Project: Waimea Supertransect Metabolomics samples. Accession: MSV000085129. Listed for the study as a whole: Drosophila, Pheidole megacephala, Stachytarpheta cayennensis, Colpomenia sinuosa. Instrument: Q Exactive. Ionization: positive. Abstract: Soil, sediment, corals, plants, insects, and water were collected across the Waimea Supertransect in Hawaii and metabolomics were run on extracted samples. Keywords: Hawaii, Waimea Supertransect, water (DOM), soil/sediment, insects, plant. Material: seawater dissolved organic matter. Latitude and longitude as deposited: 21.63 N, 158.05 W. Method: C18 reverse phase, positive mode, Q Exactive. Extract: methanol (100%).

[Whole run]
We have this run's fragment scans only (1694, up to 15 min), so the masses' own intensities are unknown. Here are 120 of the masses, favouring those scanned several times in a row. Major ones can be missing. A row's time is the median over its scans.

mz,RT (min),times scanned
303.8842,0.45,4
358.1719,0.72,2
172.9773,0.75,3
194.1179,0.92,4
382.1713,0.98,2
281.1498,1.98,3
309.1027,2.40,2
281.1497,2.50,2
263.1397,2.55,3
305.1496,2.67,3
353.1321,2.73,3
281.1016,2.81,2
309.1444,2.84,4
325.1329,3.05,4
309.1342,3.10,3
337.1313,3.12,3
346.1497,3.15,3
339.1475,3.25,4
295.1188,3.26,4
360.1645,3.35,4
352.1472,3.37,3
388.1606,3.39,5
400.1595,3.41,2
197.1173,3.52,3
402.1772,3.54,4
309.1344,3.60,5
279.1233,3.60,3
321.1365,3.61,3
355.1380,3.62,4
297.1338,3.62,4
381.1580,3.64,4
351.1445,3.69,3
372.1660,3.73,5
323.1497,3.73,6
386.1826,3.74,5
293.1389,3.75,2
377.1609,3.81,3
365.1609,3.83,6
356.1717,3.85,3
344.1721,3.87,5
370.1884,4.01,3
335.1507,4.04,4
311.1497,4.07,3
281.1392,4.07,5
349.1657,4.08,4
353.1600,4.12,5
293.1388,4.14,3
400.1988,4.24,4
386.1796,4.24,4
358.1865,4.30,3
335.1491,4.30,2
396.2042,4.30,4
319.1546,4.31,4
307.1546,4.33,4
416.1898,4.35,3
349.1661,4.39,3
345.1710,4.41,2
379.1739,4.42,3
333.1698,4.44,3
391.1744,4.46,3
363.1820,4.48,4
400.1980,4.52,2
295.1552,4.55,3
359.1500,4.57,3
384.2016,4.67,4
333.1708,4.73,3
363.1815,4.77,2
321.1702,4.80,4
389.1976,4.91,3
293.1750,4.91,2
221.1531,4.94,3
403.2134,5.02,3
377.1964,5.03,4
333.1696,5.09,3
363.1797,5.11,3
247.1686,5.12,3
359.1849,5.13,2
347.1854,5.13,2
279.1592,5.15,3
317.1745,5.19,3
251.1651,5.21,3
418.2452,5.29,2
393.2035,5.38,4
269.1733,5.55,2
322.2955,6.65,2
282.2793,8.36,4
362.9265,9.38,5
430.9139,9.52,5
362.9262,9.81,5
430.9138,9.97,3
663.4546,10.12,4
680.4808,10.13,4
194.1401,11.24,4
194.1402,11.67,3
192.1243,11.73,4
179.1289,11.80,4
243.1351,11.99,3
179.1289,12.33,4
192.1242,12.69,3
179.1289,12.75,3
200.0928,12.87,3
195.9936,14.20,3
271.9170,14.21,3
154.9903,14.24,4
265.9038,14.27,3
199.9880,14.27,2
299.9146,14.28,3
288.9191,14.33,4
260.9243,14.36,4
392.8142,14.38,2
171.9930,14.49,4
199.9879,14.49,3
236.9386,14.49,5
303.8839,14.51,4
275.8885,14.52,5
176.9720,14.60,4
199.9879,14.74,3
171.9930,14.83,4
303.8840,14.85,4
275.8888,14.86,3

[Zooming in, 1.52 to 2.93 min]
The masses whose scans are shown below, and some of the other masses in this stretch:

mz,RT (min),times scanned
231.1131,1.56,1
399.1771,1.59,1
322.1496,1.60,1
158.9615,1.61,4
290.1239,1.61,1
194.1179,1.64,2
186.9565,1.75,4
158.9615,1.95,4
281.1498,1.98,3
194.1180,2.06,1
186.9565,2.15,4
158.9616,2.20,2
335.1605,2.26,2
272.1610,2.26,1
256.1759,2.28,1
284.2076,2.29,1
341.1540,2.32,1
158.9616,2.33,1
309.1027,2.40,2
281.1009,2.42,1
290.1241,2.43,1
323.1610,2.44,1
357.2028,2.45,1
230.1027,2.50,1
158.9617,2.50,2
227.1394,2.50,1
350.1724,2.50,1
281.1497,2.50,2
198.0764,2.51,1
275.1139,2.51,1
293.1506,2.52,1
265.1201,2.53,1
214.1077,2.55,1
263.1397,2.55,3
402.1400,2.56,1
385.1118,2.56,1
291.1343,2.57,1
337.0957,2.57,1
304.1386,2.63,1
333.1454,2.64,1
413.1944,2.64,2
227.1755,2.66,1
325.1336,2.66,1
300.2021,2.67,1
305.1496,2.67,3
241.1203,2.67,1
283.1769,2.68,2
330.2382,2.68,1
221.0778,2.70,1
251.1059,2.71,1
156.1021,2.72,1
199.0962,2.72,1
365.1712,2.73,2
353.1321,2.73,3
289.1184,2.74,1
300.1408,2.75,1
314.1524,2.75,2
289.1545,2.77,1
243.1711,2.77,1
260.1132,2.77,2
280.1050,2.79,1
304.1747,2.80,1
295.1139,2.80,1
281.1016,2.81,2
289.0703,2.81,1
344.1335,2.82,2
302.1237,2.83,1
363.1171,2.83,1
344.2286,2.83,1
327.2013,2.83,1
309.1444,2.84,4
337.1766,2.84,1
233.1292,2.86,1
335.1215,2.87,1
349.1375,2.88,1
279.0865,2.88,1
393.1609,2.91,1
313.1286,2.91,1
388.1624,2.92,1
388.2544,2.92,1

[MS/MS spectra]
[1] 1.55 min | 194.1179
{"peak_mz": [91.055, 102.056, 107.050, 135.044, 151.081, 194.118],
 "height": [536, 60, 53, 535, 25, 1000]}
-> Fragment formulas: 135.044 C8H7O2+, 107.050 C7H7O+, 102.056 C4H8NO2+, 91.055 C7H7+. Ion formula C11H16NO2+; adduct and structure open.
Candidates for C11H16NO2 [M]+, with the chance of each: benzyl-(carboxymethyl)-dimethylazanium, C[N+](C)(CC(=O)O)Cc1ccccc1 0.06; (4-carboxyphenyl)methyl-trimethylazanium, C[N+](C)(C)Cc1ccc(C(=O)O)cc1 0.04; none of these 0.90

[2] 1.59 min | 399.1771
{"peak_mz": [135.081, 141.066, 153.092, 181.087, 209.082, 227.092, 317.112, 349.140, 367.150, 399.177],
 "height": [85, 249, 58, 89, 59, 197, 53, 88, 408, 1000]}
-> By mass alone: 141.066 C6H9N2O2+. Ranked ion formulas (unconfirmed): C18H27N2O8+ 0.18.

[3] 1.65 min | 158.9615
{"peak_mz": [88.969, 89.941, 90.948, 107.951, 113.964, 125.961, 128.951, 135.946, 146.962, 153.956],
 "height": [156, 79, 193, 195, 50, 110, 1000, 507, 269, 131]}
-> Likely salt cluster ion.

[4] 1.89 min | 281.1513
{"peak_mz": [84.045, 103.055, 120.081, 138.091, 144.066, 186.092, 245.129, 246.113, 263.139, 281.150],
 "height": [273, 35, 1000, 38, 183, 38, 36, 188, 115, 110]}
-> Peaks explained: 263.139 C14H19N2O3+, 246.113 C14H16NO3+, 144.066 C6H10NO3+, 120.081 C8H10N+, 84.045 C4H6NO+. C14H21N2O4+; most likely C14H20N2O4 as [M+H]+. No structure assigned.
Candidates for C14H20N2O4 [M+H]+, with the chance of each: COC(=O)C(N)CCC(=O)NCC(O)c1ccccc1 (in silico) 0.12; none of these 0.88

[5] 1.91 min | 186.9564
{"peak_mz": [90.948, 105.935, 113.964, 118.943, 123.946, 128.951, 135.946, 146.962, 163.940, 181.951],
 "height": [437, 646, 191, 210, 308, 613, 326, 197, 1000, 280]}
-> Likely inorganic or metal-containing ion.

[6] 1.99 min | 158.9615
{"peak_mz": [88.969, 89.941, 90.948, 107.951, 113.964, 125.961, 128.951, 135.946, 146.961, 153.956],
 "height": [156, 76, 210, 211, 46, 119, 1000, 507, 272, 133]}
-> Likely salt cluster ion.

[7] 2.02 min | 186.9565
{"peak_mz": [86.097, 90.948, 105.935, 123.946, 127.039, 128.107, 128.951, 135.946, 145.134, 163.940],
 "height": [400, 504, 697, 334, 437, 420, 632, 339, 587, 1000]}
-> Likely inorganic or metal-containing ion.

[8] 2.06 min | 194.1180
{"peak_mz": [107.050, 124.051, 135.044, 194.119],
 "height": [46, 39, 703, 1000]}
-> Mass differences fit C3H9N to 135.044. Assigned product ions: 135.044 C8H7O2+, 107.050 C7H7O+. Ion formula probably C11H16NO2+.

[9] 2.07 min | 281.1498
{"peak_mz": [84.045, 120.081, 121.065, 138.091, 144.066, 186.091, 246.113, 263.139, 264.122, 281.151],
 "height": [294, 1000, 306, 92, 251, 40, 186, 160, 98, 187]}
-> Fragments: 263.139 C14H19N2O3+, 246.113 C14H16NO3+, 144.066 C6H10NO3+, 121.065 C8H9O+, 120.081 C8H10N+, 84.045 C4H6NO+. C14H21N2O4+; most likely C14H20N2O4 as [M+H]+. No structure assigned.
Candidates for C14H20N2O4 [M+H]+, with the chance of each: COC(=O)C(N)CCC(=O)NCC(O)c1ccccc1 (in silico) 0.12; none of these 0.88

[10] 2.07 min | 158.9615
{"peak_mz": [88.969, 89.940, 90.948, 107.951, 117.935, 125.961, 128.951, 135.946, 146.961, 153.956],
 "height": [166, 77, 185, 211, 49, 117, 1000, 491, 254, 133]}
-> Likely salt cluster ion.

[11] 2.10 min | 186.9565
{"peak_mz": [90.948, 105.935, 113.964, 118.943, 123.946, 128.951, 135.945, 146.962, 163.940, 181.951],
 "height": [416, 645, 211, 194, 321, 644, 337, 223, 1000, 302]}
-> Likely inorganic or metal-containing ion.

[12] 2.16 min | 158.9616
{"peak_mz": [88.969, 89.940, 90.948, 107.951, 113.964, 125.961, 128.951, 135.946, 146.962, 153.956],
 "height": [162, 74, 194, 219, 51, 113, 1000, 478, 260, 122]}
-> Likely salt cluster ion.

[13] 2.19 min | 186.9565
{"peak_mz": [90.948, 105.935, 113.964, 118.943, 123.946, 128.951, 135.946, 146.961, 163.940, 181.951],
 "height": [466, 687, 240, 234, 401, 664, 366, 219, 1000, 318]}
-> Likely inorganic or metal-containing ion.

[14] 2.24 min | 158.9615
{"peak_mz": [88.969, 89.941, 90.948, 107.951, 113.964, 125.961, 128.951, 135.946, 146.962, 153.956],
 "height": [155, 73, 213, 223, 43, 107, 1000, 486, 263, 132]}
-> Likely salt cluster ion.

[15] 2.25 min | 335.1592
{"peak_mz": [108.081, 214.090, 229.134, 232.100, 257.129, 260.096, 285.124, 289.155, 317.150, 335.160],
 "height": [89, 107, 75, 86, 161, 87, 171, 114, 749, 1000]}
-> Mass differences fit H2O to 317.150, CH2O2 to 289.155. Assigned product ions: 317.150 C17H21N2O4+, 289.155 C16H21N2O3+, 285.124 C16H17N2O3+, 257.129 C15H17N2O2+, 229.134 C14H17N2O+, 108.081 C7H10N+. C17H23N2O5+; most likely C17H22N2O5 as [M+H]+. No structure assigned.

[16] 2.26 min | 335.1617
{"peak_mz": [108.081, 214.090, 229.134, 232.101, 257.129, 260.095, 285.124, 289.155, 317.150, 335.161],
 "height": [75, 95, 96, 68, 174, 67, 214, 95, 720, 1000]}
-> C17H23N2O5+; most likely C17H22N2O5 as [M+H]+. No structure assigned.

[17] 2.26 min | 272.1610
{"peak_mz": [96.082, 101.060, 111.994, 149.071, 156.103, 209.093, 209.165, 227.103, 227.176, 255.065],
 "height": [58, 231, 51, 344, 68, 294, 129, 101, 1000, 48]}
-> Mass differences fit C2H7N to 227.103. By mass alone: 96.082 C6H10N+.

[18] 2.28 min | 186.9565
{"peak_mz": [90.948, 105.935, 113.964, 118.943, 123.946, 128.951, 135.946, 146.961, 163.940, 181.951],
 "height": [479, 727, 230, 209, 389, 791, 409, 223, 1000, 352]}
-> Likely inorganic or metal-containing ion.

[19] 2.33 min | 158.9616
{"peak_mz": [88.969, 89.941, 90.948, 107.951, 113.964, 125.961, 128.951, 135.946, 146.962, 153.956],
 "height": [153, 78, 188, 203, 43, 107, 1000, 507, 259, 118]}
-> Likely salt cluster ion.

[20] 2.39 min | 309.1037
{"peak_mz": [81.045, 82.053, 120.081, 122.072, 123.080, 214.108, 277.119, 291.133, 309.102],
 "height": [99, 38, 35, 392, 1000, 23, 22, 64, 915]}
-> Assigned product ions: 122.072 C6H8N3+, 81.045 C4H5N2+. Ion formula probably C13H17N4O3S+.
Candidates, with the chance of each: cycotiamine, CC(=C1CCOC(=O)S1)N(C=O)Cc1cnc(C)nc1N as [M+H]+ 0.30; Cc1ncc(C[n+]2csc(CCOC(=O)O)c2C)c(N)n1 as [M]+ (in silico) 0.06; none of these 0.64

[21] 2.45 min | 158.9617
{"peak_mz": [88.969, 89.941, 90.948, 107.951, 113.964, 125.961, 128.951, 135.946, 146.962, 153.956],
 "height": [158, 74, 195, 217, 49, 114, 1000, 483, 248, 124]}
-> Likely salt cluster ion.

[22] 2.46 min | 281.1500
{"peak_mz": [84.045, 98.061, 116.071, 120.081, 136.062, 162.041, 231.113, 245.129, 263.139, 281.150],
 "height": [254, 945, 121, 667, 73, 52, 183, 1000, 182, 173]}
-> Assigned ions: 263.139 C14H19N2O3+, 245.129 C14H17N2O2+, 231.113 C13H15N2O2+, 120.081 C8H10N+, 98.061 C5H8NO+, 84.045 C4H6NO+. C14H21N2O4+; most likely C14H20N2O4 as [M+H]+. No structure assigned. Class: Carboxylic acids and derivatives.

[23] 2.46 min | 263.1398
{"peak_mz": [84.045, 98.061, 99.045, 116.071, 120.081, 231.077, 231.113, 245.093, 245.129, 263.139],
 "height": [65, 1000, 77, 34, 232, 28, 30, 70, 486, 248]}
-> Comes out with scan 22, and together they fit one molecule, C14H20N2O4, as [M+H]+ there and [M+H-H2O]+ here. That would make the ion C14H19N2O3+.

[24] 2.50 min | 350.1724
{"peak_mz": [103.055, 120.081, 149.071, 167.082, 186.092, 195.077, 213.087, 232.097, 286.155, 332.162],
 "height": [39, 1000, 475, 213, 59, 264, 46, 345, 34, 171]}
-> By mass alone: 120.081 C8H10N+. Ranked ion formulas (unconfirmed): C17H24N3O5+ 0.38.

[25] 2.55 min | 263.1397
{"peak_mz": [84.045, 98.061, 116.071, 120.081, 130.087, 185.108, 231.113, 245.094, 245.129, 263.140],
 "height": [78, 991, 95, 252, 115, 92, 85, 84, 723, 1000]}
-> Elutes with scan 22, and the two masses fit one molecule, C14H20N2O4, as [M+H]+ there and [M+H-H2O]+ here. That would make the ion C14H19N2O3+.

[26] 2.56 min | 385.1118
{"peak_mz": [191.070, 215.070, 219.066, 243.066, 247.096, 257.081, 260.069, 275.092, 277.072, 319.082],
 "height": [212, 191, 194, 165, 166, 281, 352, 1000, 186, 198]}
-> Peaks explained: 319.082 C16H15O7+, 275.092 C15H15O5+, 257.081 C15H13O4+, 191.070 C11H11O3+. Ion formula probably C17H21O10+.

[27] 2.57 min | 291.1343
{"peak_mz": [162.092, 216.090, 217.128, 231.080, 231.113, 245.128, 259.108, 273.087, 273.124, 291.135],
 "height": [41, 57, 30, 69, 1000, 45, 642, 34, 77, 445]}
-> Assigned ions: 273.124 C15H17N2O3+, 259.108 C14H15N2O3+, 231.113 C13H15N2O2+. C15H19N2O4+; most likely C15H18N2O4 as [M+H]+. No structure assigned.

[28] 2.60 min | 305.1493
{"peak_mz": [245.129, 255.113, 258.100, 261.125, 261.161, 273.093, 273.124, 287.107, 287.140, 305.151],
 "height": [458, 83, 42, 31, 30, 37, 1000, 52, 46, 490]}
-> Assigned product ions: 273.124 C15H17N2O3+, 245.129 C14H17N2O2+. C16H21N2O4+; most likely C16H20N2O4 as [M+H]+. No structure assigned.
Candidates for C16H20N2O4 [M+H]+, with the chance of each: Tomaymycin, CC=C1CC2C(OC)Nc3cc(O)c(OC)cc3C(=O)N2C1 0.39; none of these 0.61

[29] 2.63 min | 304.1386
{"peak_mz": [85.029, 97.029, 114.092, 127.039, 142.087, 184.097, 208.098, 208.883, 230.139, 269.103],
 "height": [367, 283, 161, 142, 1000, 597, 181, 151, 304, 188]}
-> Mass differences fit H2O + NH3 to 269.103, C2H2O3 to 230.139, C6H10O5 to 142.087. Assigned product ions: 230.139 C11H20NO4+, 184.097 C9H14NO3+, 142.087 C7H12NO2+, 85.029 C4H5O2+. Ion formula probably C13H22NO7+.

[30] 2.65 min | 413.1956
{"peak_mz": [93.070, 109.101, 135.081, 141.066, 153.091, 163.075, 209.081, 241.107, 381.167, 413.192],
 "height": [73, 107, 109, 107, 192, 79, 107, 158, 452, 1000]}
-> By mass alone: 141.066 C6H9N2O2+, 109.101 C8H13+, 93.070 C7H9+.

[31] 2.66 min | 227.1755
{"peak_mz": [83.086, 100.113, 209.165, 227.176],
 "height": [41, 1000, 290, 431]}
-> Assigned ions: 209.165 C12H21N2O+, 100.113 C6H14N+, 83.086 C6H11+. Ion formula C12H23N2O2+; adduct and structure open.

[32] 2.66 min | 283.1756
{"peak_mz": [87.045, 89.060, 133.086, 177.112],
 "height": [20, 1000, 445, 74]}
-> Fragment formulas: 177.112 C8H17O4+, 133.086 C6H13O3+, 89.060 C4H9O2+, 87.045 C4H7O2+. [M+H]+, C12H26O7, OCCOCCOCCOCCOCCOCCO, Hexaethylene glycol [level 2]

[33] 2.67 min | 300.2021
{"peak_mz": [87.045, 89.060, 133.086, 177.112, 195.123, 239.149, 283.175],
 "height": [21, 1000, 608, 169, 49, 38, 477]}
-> Fragments: 283.175 C12H27O7+, 133.086 C6H13O3+, 89.060 C4H9O2+. Best structure, with high confidence: Hexaethylene glycol, OCCOCCOCCOCCOCCOCCO (C12H26O7, [M+NH4]+).
Candidates for C12H26O7 [M+NH4]+, with the chance of each: Hexaethylene glycol, OCCOCCOCCOCCOCCOCCO 0.95; none of these 0.05

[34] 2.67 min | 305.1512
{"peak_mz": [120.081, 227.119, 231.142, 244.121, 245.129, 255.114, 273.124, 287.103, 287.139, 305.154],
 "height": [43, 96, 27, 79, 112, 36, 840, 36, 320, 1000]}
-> Ranked ion formulas (unconfirmed): C16H21N2O4+ 0.67. If right, neutral C16H20N2O4, [M+H]+. If C16H21N2O4+: assigned product ions: 287.139 C16H19N2O3+, 273.124 C15H17N2O3+, 245.129 C14H17N2O2+. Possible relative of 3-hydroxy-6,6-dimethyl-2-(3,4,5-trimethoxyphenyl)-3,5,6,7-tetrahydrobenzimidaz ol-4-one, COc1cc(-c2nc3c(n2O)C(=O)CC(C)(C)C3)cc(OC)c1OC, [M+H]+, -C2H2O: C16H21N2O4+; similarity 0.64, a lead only.

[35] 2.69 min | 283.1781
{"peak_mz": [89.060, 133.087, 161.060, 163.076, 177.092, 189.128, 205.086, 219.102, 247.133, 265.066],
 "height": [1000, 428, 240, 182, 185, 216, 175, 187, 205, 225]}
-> By mass alone: 133.087 C6H13O3+, 89.060 C4H9O2+.

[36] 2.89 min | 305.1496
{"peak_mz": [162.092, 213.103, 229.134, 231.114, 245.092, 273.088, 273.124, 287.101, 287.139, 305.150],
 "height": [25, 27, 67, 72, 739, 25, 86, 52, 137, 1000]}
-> Ion formula C16H21N2O4+; adduct and structure open.

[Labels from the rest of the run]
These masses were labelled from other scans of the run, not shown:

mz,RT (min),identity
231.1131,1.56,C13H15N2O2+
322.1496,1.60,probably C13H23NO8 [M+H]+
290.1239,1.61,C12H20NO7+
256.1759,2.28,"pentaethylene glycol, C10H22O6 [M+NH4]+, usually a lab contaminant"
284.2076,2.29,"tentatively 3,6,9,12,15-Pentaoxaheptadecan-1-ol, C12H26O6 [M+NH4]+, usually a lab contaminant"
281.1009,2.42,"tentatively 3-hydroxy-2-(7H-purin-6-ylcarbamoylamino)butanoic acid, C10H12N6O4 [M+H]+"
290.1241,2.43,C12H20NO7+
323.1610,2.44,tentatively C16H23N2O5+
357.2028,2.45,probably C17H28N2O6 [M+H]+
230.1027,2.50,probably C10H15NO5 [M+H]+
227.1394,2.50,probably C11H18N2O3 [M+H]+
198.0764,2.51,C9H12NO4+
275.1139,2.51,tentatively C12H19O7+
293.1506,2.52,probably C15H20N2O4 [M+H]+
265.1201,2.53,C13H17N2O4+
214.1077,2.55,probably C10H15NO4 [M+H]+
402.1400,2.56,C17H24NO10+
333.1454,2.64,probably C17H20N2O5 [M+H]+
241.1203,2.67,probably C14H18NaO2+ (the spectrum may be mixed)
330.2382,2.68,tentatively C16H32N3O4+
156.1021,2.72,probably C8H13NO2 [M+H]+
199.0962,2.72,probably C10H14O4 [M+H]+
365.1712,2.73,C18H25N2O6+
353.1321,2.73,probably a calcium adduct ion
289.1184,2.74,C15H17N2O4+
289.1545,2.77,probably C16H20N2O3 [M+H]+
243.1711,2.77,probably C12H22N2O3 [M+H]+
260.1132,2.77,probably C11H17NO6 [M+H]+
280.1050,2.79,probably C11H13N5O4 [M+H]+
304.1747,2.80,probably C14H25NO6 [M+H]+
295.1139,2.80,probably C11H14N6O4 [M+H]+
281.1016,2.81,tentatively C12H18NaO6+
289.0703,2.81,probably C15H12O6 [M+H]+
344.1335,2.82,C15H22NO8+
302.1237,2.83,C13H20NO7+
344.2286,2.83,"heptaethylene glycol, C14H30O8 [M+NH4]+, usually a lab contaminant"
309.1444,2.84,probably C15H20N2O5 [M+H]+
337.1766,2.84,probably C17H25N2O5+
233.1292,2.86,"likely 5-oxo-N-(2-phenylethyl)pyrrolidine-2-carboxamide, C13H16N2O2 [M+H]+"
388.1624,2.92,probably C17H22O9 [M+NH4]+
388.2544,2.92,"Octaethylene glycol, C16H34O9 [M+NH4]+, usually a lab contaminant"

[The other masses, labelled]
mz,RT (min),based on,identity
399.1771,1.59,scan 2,unlabelled
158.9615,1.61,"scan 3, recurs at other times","probably a salt cluster ion (perhaps background, or a peak's tail)"
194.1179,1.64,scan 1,C11H16NO2+
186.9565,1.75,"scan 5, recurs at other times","probably an inorganic or metal-containing ion (perhaps background, or a peak's tail)"
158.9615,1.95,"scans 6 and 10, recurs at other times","probably a salt cluster ion (perhaps background, or a peak's tail)"
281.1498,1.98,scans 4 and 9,probably C14H20N2O4 [M+H]+
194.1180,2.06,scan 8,tentatively C11H16NO2+
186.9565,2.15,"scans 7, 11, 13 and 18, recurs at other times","probably an inorganic or metal-containing ion (perhaps background, or a peak's tail)"
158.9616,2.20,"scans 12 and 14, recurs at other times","probably a salt cluster ion (perhaps background, or a peak's tail)"
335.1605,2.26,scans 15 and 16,probably C17H22N2O5 [M+H]+
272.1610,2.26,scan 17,unlabelled
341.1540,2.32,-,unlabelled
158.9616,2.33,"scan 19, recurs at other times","probably a salt cluster ion (perhaps background, or a peak's tail)"
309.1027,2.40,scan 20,tentatively C13H17N4O3S+
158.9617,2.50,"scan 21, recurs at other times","probably a salt cluster ion (perhaps background, or a peak's tail)"
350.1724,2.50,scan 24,unlabelled
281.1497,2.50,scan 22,probably C14H20N2O4 [M+H]+
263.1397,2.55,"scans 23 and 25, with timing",probably [M+H-H2O]+ of the molecule that gives 281.1497 (C14H20N2O4)
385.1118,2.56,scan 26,tentatively C17H21O10+
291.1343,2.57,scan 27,probably C15H18N2O4 [M+H]+
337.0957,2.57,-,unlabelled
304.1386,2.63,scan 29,tentatively C13H22NO7+
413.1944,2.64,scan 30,unlabelled
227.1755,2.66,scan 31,C12H23N2O2+
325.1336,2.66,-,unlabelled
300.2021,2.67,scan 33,"Hexaethylene glycol, C12H26O7 [M+NH4]+, usually a lab contaminant"
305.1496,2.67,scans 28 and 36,probably C16H20N2O4 [M+H]+
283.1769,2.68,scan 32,"putatively Hexaethylene glycol, C12H26O7 [M+H]+, usually a lab contaminant"
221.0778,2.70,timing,probably [M+Na]+ of the molecule that gives 199.0962 (C10H14O4)
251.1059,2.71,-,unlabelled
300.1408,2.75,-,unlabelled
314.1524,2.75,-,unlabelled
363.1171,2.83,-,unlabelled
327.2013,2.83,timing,"probably [M+H]+ of the molecule that gives 344.2286 (heptaethylene glycol), usually a lab contaminant"
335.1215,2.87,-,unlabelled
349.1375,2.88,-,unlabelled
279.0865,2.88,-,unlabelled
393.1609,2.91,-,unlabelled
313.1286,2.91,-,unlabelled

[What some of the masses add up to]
- At 2.50 min, 2 masses probably come from one molecule, C14H20N2O4: 281.1497 [M+H]+ and 263.1397 [M+H-H2O]+.
- At 2.72 min, 2 masses probably come from one molecule, C10H14O4: 199.0962 [M+H]+ and 221.0778 [M+Na]+.
- At 2.83 min, 2 masses probably come from one molecule, heptaethylene glycol (C14H30O8), usually a lab contaminant: 344.2286 [M+NH4]+ and 327.2013 [M+H]+.